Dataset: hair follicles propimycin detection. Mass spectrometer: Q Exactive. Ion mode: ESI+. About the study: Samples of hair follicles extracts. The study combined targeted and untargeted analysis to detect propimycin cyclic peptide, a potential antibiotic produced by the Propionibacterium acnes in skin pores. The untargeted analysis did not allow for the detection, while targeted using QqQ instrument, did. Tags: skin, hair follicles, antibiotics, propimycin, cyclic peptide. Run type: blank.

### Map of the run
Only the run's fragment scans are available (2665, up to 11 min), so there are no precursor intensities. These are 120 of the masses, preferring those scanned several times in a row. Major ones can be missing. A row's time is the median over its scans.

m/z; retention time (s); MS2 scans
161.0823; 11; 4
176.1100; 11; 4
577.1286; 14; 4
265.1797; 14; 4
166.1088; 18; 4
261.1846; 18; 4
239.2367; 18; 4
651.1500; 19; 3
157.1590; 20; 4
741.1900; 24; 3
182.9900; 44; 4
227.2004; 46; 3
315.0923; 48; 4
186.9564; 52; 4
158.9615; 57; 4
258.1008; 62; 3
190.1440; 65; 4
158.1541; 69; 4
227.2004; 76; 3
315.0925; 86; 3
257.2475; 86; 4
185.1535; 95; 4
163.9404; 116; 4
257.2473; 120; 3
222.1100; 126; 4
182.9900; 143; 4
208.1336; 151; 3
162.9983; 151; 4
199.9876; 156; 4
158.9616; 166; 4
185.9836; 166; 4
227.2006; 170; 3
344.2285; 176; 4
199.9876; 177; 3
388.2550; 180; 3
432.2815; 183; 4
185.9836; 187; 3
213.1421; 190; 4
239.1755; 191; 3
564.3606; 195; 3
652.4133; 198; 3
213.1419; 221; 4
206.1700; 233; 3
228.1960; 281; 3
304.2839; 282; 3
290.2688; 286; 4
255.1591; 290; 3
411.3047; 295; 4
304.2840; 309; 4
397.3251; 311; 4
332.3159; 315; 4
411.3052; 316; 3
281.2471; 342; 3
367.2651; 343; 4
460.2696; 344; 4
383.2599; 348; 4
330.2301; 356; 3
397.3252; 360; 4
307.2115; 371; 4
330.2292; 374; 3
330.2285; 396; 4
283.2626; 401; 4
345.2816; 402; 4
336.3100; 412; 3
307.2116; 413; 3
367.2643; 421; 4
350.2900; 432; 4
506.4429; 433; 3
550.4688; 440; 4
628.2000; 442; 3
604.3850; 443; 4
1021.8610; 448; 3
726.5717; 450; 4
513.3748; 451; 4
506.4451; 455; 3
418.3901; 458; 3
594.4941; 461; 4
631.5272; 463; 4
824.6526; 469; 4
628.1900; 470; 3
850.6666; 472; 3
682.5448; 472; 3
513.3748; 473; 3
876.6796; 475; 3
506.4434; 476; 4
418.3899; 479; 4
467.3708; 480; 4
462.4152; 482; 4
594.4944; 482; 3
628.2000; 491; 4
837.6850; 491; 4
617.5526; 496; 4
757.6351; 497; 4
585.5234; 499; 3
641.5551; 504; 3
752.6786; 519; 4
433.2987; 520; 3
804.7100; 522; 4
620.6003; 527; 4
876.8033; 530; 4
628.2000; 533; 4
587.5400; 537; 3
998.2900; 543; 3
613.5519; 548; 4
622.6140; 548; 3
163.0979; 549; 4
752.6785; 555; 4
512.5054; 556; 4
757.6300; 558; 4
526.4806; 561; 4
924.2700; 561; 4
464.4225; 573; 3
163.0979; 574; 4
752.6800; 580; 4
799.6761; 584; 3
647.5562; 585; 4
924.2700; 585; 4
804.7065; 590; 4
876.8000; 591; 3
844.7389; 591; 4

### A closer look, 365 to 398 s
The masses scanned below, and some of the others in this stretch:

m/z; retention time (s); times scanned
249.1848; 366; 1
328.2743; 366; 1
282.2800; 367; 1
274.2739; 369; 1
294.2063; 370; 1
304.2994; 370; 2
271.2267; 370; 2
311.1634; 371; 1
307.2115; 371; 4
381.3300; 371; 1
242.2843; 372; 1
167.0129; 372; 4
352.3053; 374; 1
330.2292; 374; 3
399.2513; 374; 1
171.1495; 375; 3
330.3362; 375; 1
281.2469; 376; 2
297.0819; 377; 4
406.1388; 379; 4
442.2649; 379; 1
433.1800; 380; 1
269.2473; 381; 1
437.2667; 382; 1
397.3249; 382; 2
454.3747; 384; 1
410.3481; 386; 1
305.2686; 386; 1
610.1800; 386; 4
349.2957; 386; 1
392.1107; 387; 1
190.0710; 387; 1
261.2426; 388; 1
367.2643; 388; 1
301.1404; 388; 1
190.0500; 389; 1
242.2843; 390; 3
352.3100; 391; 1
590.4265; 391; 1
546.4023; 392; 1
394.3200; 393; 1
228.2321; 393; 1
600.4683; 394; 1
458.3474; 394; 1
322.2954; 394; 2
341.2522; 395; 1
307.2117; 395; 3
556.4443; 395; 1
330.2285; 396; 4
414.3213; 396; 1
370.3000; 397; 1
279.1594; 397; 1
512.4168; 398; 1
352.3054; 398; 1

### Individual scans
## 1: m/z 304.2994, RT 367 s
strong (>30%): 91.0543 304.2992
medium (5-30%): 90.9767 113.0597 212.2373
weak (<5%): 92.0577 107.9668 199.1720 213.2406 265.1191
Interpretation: Benzododecinium, CCCCCCCCCCCC[N+](C)(C)Cc1ccccc1 or a close isomer (C21H38N, [M]+). Estimated probability 0.90. Likely class: Benzene and substituted derivatives.
Assigned peaks:
304.2992 precursor
212.2373 C14H30N+ (loss of C7H8)
91.0543 C7H7+

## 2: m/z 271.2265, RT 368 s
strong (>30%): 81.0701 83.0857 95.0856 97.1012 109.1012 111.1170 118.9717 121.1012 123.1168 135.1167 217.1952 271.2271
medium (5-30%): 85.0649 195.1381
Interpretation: Likely formula C16H30O3 ([M+H]+, ion C16H31O3+). Estimated probability 0.90.
Assigned peaks:
271.2271 precursor
217.1952 C16H25+ (loss of 3 H2O)
135.1167 C10H15+
123.1168 C9H15+
121.1012 C9H13+
111.1170 C8H15+
109.1012 C8H13+
97.1012 C7H13+
95.0856 C7H11+
85.0649 C5H9O+
83.0857 C6H11+
81.0701 C6H9+

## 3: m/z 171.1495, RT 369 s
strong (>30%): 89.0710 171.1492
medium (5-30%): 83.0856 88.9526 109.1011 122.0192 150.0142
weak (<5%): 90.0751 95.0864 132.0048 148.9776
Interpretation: Ion formula probably C9H19N2O+. Estimated probability 0.60.
Assigned peaks:
171.1492 precursor
109.1011 C8H13+ (loss of CH6N2O)
95.0864 C7H11+ (loss of C2H8N2O)
89.0710 C3H9N2O+ (loss of C6H10)
83.0856 C6H11+ (loss of C3H8N2O)

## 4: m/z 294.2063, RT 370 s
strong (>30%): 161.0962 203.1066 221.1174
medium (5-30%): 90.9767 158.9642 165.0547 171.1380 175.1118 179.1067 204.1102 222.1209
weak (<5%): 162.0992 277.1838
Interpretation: Composition C17H28NO3+; not identified further. Estimated probability 1.00.
Assigned peaks:
221.1174 C13H17O3+ (loss of C4H11N)
179.1067 C11H15O2+
175.1118 C12H15O+
171.1380 C10H19O2+
165.0547 C9H9O3+
161.0962 C11H13O+

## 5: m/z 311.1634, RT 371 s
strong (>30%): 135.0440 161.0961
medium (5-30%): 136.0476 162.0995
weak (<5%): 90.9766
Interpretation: [M+H]+ of C20H22O3, probably Avobenzone, COc1ccc(C(=O)CC(=O)c2ccc(C(C)(C)C)cc2)cc1. Estimated probability 0.71. Likely class: Linear 1,3-diarylpropanoids.
Assigned peaks:
161.0961 C11H13O+ (*C(=O)c1ccc(C(C)(C)C)cc1)
135.0440 C8H7O2+ methylenedioxybenzyl or methoxybenzoyl
Ranked candidates for C20H22O3 [M+H]+:
0.71 Avobenzone, COc1ccc(C(=O)CC(=O)c2ccc(C(C)(C)C)cc2)cc1
0.29 other

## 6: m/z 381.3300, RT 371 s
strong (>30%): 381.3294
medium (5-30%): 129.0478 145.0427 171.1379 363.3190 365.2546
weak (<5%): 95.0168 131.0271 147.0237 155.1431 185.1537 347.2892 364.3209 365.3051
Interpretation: Mass differences fit H2O to 363.3190.

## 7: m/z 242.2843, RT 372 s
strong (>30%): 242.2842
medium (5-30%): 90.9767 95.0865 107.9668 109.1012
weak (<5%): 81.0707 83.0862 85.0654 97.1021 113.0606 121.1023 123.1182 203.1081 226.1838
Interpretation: Composition C16H36N+; not identified further. A better scan would help confirm this.

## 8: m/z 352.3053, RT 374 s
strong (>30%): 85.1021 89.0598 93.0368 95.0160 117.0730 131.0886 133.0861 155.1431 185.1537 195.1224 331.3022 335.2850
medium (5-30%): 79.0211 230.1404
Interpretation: Ion formula probably C18H42NO5+. This spectrum alone may not be enough to confirm it.

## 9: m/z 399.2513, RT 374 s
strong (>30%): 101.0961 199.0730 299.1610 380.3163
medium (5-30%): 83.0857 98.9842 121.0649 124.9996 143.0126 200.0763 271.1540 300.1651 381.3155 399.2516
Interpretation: Level 3: C18H39O7P | [M+H]+ | Tri(butoxyethyl)phosphate or isomer | CCCCOCCOP(=O)(OCCOCCCC)OCCOCCCC. (Organic phosphoric acids and derivatives).
Assigned peaks:
399.2516 precursor
299.1610 C12H28O6P+
199.0730 C6H16O5P+
124.9996 C2H6O4P+
101.0961 C6H13O+
98.9842 H4O4P+
83.0857 C6H11+

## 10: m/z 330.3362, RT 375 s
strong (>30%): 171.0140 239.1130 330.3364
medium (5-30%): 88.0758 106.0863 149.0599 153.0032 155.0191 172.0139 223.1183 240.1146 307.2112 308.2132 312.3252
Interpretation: Likely formula C20H40O2 ([M+NH4]+, ion C20H44NO2+). Much of the strong signal is not assigned to this ion.

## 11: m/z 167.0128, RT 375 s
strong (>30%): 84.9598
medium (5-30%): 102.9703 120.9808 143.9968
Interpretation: Reads as inorganic or metal-containing ion. Estimated probability 0.80.

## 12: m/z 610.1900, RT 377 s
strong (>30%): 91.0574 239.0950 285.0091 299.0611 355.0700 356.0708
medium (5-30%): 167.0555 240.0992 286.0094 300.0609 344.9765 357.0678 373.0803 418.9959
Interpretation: Reads as siloxane background ion. Estimated probability 0.95.

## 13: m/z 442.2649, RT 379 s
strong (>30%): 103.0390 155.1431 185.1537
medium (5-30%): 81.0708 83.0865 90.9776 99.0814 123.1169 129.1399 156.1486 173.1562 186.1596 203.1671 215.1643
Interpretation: Likely formula C19H36O10 ([M+NH4]+, ion C19H40NO10+). Estimated probability 0.85.
Assigned peaks:
215.1643 C12H23O3+
185.1537 C11H21O2+
155.1431 C10H19O+
123.1169 C9H15+
103.0390 C4H7O3+
99.0814 C6H11O+
83.0865 C6H11+
81.0708 C6H9+

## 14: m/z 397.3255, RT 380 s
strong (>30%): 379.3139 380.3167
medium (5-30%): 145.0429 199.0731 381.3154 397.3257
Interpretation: Tentative formulas, best first: C26H41N2O+ 0.16. Mass differences fit H2O to 379.3139.

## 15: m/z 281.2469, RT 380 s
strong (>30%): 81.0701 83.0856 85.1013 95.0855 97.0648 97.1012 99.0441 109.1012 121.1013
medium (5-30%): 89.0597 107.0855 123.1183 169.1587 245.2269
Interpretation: Composition C18H33O2+; not identified further. Estimated probability 1.00.
Assigned peaks:
245.2269 C18H29+ (loss of 2 H2O)
169.1587 C11H21O+
123.1183 C9H15+
121.1013 C9H13+
109.1012 C8H13+
107.0855 C8H11+
99.0441 C5H7O2+
97.1012 C7H13+
97.0648 C6H9O+
95.0855 C7H11+
85.1013 C6H13+
83.0856 C6H11+
81.0701 C6H9+

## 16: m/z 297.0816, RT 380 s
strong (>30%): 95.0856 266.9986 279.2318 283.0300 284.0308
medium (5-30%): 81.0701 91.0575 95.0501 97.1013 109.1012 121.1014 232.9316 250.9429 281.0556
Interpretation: Fragments with one fitting formula: 97.1013 C7H13+.

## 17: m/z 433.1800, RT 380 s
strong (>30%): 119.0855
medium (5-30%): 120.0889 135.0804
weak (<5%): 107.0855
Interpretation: Tentative formulas, best first: C22H29N2O5S+ 0.16.

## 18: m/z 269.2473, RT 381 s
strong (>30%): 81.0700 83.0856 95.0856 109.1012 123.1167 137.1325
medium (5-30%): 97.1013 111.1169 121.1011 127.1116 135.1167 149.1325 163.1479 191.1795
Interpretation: Likely formula C17H32O2 ([M+H]+, ion C17H33O2+). Estimated probability 0.82.
Assigned peaks:
191.1795 C14H23+
137.1325 C10H17+
135.1167 C10H15+
127.1116 C8H15O+
123.1167 C9H15+
121.1011 C9H13+
111.1169 C8H15+
109.1012 C8H13+
97.1013 C7H13+
95.0856 C7H11+
83.0856 C6H11+
81.0700 C6H9+

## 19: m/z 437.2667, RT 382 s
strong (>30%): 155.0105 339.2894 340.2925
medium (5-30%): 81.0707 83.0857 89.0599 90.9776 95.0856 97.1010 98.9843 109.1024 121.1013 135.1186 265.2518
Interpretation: Likely formula C21H41O7P ([M+H]+, ion C21H42O7P+). Estimated probability 0.97. Likely class: Glycerophospholipids.
Assigned peaks:
339.2894 C21H39O3+ (loss of H3PO4)
265.2518 C18H33O+
155.0105 C3H8O5P+
135.1186 C10H15+
121.1013 C9H13+
109.1024 C8H13+
98.9843 H4O4P+
97.1010 C7H13+
95.0856 C7H11+
89.0599 C4H9O2+
83.0857 C6H11+
81.0707 C6H9+

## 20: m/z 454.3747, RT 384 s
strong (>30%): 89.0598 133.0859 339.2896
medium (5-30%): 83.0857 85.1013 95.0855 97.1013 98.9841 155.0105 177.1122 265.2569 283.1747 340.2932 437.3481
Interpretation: Likely formula C23H48O7 ([M+NH4]+, ion C23H52NO7+). Estimated probability 0.86. Likely class: Organooxygen compounds.
Assigned peaks:
437.3481 C23H49O7+ (loss of NH3)
339.2896 C21H39O3+
283.1747 C12H27O7+
177.1122 C8H17O4+
133.0859 C6H13O3+
97.1013 C7H13+
95.0855 C7H11+
89.0598 C4H9O2+
85.1013 C6H13+
83.0857 C6H11+
Ranked candidates for C23H48O7 [M+NH4]+:
0.36 CCCCCCCCCCCOCCOCCOCCOCCOCCOCCO
0.64 other

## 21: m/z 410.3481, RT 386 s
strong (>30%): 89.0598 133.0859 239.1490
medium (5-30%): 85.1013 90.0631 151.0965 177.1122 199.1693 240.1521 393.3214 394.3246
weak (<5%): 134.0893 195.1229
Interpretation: Tentatively 2-[2-[2-[2-(2-undecoxyethoxy)ethoxy]ethoxy]ethoxy]ethanol, CCCCCCCCCCCOCCOCCOCCOCCOCCO or a related isomer (C21H44O6, [M+NH4]+). Estimated probability 0.65. Likely class: Organooxygen compounds.
Assigned peaks:
393.3214 C21H45O6+ (loss of NH3)
239.1490 C10H23O6+
199.1693 C12H23O2+
195.1229 C8H19O5+
151.0965 C6H15O4+
85.1013 C6H13+

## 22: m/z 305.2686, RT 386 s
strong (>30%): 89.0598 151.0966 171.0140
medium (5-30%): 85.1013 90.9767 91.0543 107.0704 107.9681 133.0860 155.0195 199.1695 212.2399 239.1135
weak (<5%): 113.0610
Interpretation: Tentatively 2-[2-(2-undecoxyethoxy)ethoxy]ethanol, CCCCCCCCCCCOCCOCCOCCO or a related isomer (C17H36O4, [M+H]+). Estimated probability 0.59. Likely class: Organooxygen compounds.
Assigned peaks:
151.0966 C6H15O4+
113.0610 C6H9O2+
107.0704 C4H11O3+
91.0543 C7H7+
85.1013 C6H13+

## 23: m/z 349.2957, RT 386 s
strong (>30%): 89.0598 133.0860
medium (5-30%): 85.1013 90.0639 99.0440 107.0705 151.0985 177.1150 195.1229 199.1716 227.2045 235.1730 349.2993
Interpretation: Likely formula C19H40O5 ([M+H]+, ion C19H41O5+). Estimated probability 0.96. Likely class: Organooxygen compounds.
Assigned peaks:
195.1229 C8H19O5+
107.0705 C4H11O3+
99.0440 C5H7O2+
85.1013 C6H13+

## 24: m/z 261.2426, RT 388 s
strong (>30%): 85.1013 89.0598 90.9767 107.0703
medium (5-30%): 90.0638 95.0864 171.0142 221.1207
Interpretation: Tentatively 2-(2-undecoxyethoxy)ethanol, CCCCCCCCCCCOCCOCCO or a related isomer (C15H32O3, [M+H]+). Estimated probability 0.69. Likely class: Organooxygen compounds.
Assigned peaks:
107.0703 C4H11O3+
95.0864 C7H11+
85.1013 C6H13+

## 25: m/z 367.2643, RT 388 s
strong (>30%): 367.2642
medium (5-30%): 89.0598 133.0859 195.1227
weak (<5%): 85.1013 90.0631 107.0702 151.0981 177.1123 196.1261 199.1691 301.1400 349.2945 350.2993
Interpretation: Fragments with one fitting formula: 107.0702 C4H11O3+, 89.0598 C4H9O2+, 85.1013 C6H13+.

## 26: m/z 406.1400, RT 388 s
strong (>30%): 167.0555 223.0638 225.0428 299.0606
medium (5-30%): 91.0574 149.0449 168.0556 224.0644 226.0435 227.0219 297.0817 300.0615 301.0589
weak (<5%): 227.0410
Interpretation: Reads as siloxane background ion. Estimated probability 0.95.

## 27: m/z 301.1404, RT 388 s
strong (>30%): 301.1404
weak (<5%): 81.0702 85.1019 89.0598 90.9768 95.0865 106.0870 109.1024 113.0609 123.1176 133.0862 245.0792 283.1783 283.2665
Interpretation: Ion formula probably C16H22NaO4+. A better scan would help confirm this. Estimated probability 0.84.
Assigned peaks:
301.1404 precursor
245.0792 C12H14NaO4+ (loss of C4H8)
123.1176 C9H15+
113.0609 C6H9O2+
109.1024 C8H13+
95.0865 C7H11+
85.1019 C6H13+
81.0702 C6H9+
Ranked candidates for C16H22O4 [M+Na]+:
0.07 Dibutyl phthalate, CCCCOC(=O)c1ccccc1C(=O)OCCCC
0.03 Dibutyl terephthalate, CCCCOC(=O)c1ccc(C(=O)OCCCC)cc1
0.90 other

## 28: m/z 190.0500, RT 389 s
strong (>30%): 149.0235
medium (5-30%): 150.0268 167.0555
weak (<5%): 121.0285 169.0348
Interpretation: Ion formula probably C10H8NO3+. Estimated probability 0.66.
Assigned peaks:
149.0235 C8H5O3+ (loss of C2H3N)
121.0285 C7H5O2+ (loss of C3H3NO)

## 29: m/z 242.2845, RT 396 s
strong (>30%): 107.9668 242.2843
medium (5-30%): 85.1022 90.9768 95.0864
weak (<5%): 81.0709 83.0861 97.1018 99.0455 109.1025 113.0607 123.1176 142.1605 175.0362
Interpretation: Ion formula probably C16H36N+.

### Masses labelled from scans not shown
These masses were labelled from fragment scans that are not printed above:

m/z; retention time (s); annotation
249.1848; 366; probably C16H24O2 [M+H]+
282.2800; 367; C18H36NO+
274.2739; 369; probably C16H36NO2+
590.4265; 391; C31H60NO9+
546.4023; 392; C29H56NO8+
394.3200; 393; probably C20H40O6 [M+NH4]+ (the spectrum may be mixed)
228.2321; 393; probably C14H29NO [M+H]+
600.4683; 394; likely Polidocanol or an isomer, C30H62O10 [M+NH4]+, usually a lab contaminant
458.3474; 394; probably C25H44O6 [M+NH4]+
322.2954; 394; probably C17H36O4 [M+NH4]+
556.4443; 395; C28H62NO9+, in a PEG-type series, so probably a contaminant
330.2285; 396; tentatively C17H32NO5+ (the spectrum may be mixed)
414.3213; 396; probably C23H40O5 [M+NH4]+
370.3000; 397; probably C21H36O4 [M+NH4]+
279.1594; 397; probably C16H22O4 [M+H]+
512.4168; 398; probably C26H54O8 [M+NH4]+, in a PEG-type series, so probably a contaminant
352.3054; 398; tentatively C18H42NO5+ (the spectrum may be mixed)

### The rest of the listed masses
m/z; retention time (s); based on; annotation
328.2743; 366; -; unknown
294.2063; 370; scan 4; C17H28NO3+
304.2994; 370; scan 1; Benzododecinium or an isomer, C21H38N [M]+, usually a lab contaminant
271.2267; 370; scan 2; probably C16H30O3 [M+H]+
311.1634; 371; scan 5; likely Avobenzone, C20H22O3 [M+H]+
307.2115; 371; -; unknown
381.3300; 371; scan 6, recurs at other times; unknown (perhaps background, or a peak's tail)
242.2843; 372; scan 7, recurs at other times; probably C16H36N+ (perhaps background, or a peak's tail)
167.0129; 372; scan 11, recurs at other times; probably an inorganic or metal-containing ion (perhaps background, or a peak's tail)
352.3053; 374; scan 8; tentatively C18H42NO5+
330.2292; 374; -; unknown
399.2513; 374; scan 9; tentatively Tri(butoxyethyl)phosphate or an isomer, C18H39O7P [M+H]+, usually a lab contaminant
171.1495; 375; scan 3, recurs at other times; tentatively C9H19N2O+ (perhaps background, or a peak's tail)
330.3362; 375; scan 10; probably C20H40O2 [M+NH4]+ (the spectrum may be mixed)
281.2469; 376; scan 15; C18H33O2+
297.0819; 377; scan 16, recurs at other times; unknown (perhaps background, or a peak's tail)
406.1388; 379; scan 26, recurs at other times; probably a siloxane background ion (perhaps background, or a peak's tail)
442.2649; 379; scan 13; probably C19H36O10 [M+NH4]+
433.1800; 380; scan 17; unknown
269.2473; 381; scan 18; probably C17H32O2 [M+H]+
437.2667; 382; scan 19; probably C21H41O7P [M+H]+
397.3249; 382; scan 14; unknown
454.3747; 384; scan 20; probably C23H48O7 [M+NH4]+
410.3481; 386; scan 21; tentatively 2-[2-[2-[2-(2-undecoxyethoxy)ethoxy]ethoxy]ethoxy]ethanol or an isomer, C21H44O6 [M+NH4]+, usually a lab contaminant
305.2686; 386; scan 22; tentatively 2-[2-(2-undecoxyethoxy)ethoxy]ethanol or an isomer, C17H36O4 [M+H]+, usually a lab contaminant
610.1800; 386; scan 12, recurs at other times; probably a siloxane background ion (perhaps background, or a peak's tail)
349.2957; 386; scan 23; probably C19H40O5 [M+H]+
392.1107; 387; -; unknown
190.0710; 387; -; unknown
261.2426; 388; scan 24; tentatively 2-(2-undecoxyethoxy)ethanol or an isomer, C15H32O3 [M+H]+, usually a lab contaminant
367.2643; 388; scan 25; unknown
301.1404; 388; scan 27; tentatively C16H22NaO4+
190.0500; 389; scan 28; tentatively C10H8NO3+
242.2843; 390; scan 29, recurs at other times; tentatively C16H36N+ (perhaps background, or a peak's tail)
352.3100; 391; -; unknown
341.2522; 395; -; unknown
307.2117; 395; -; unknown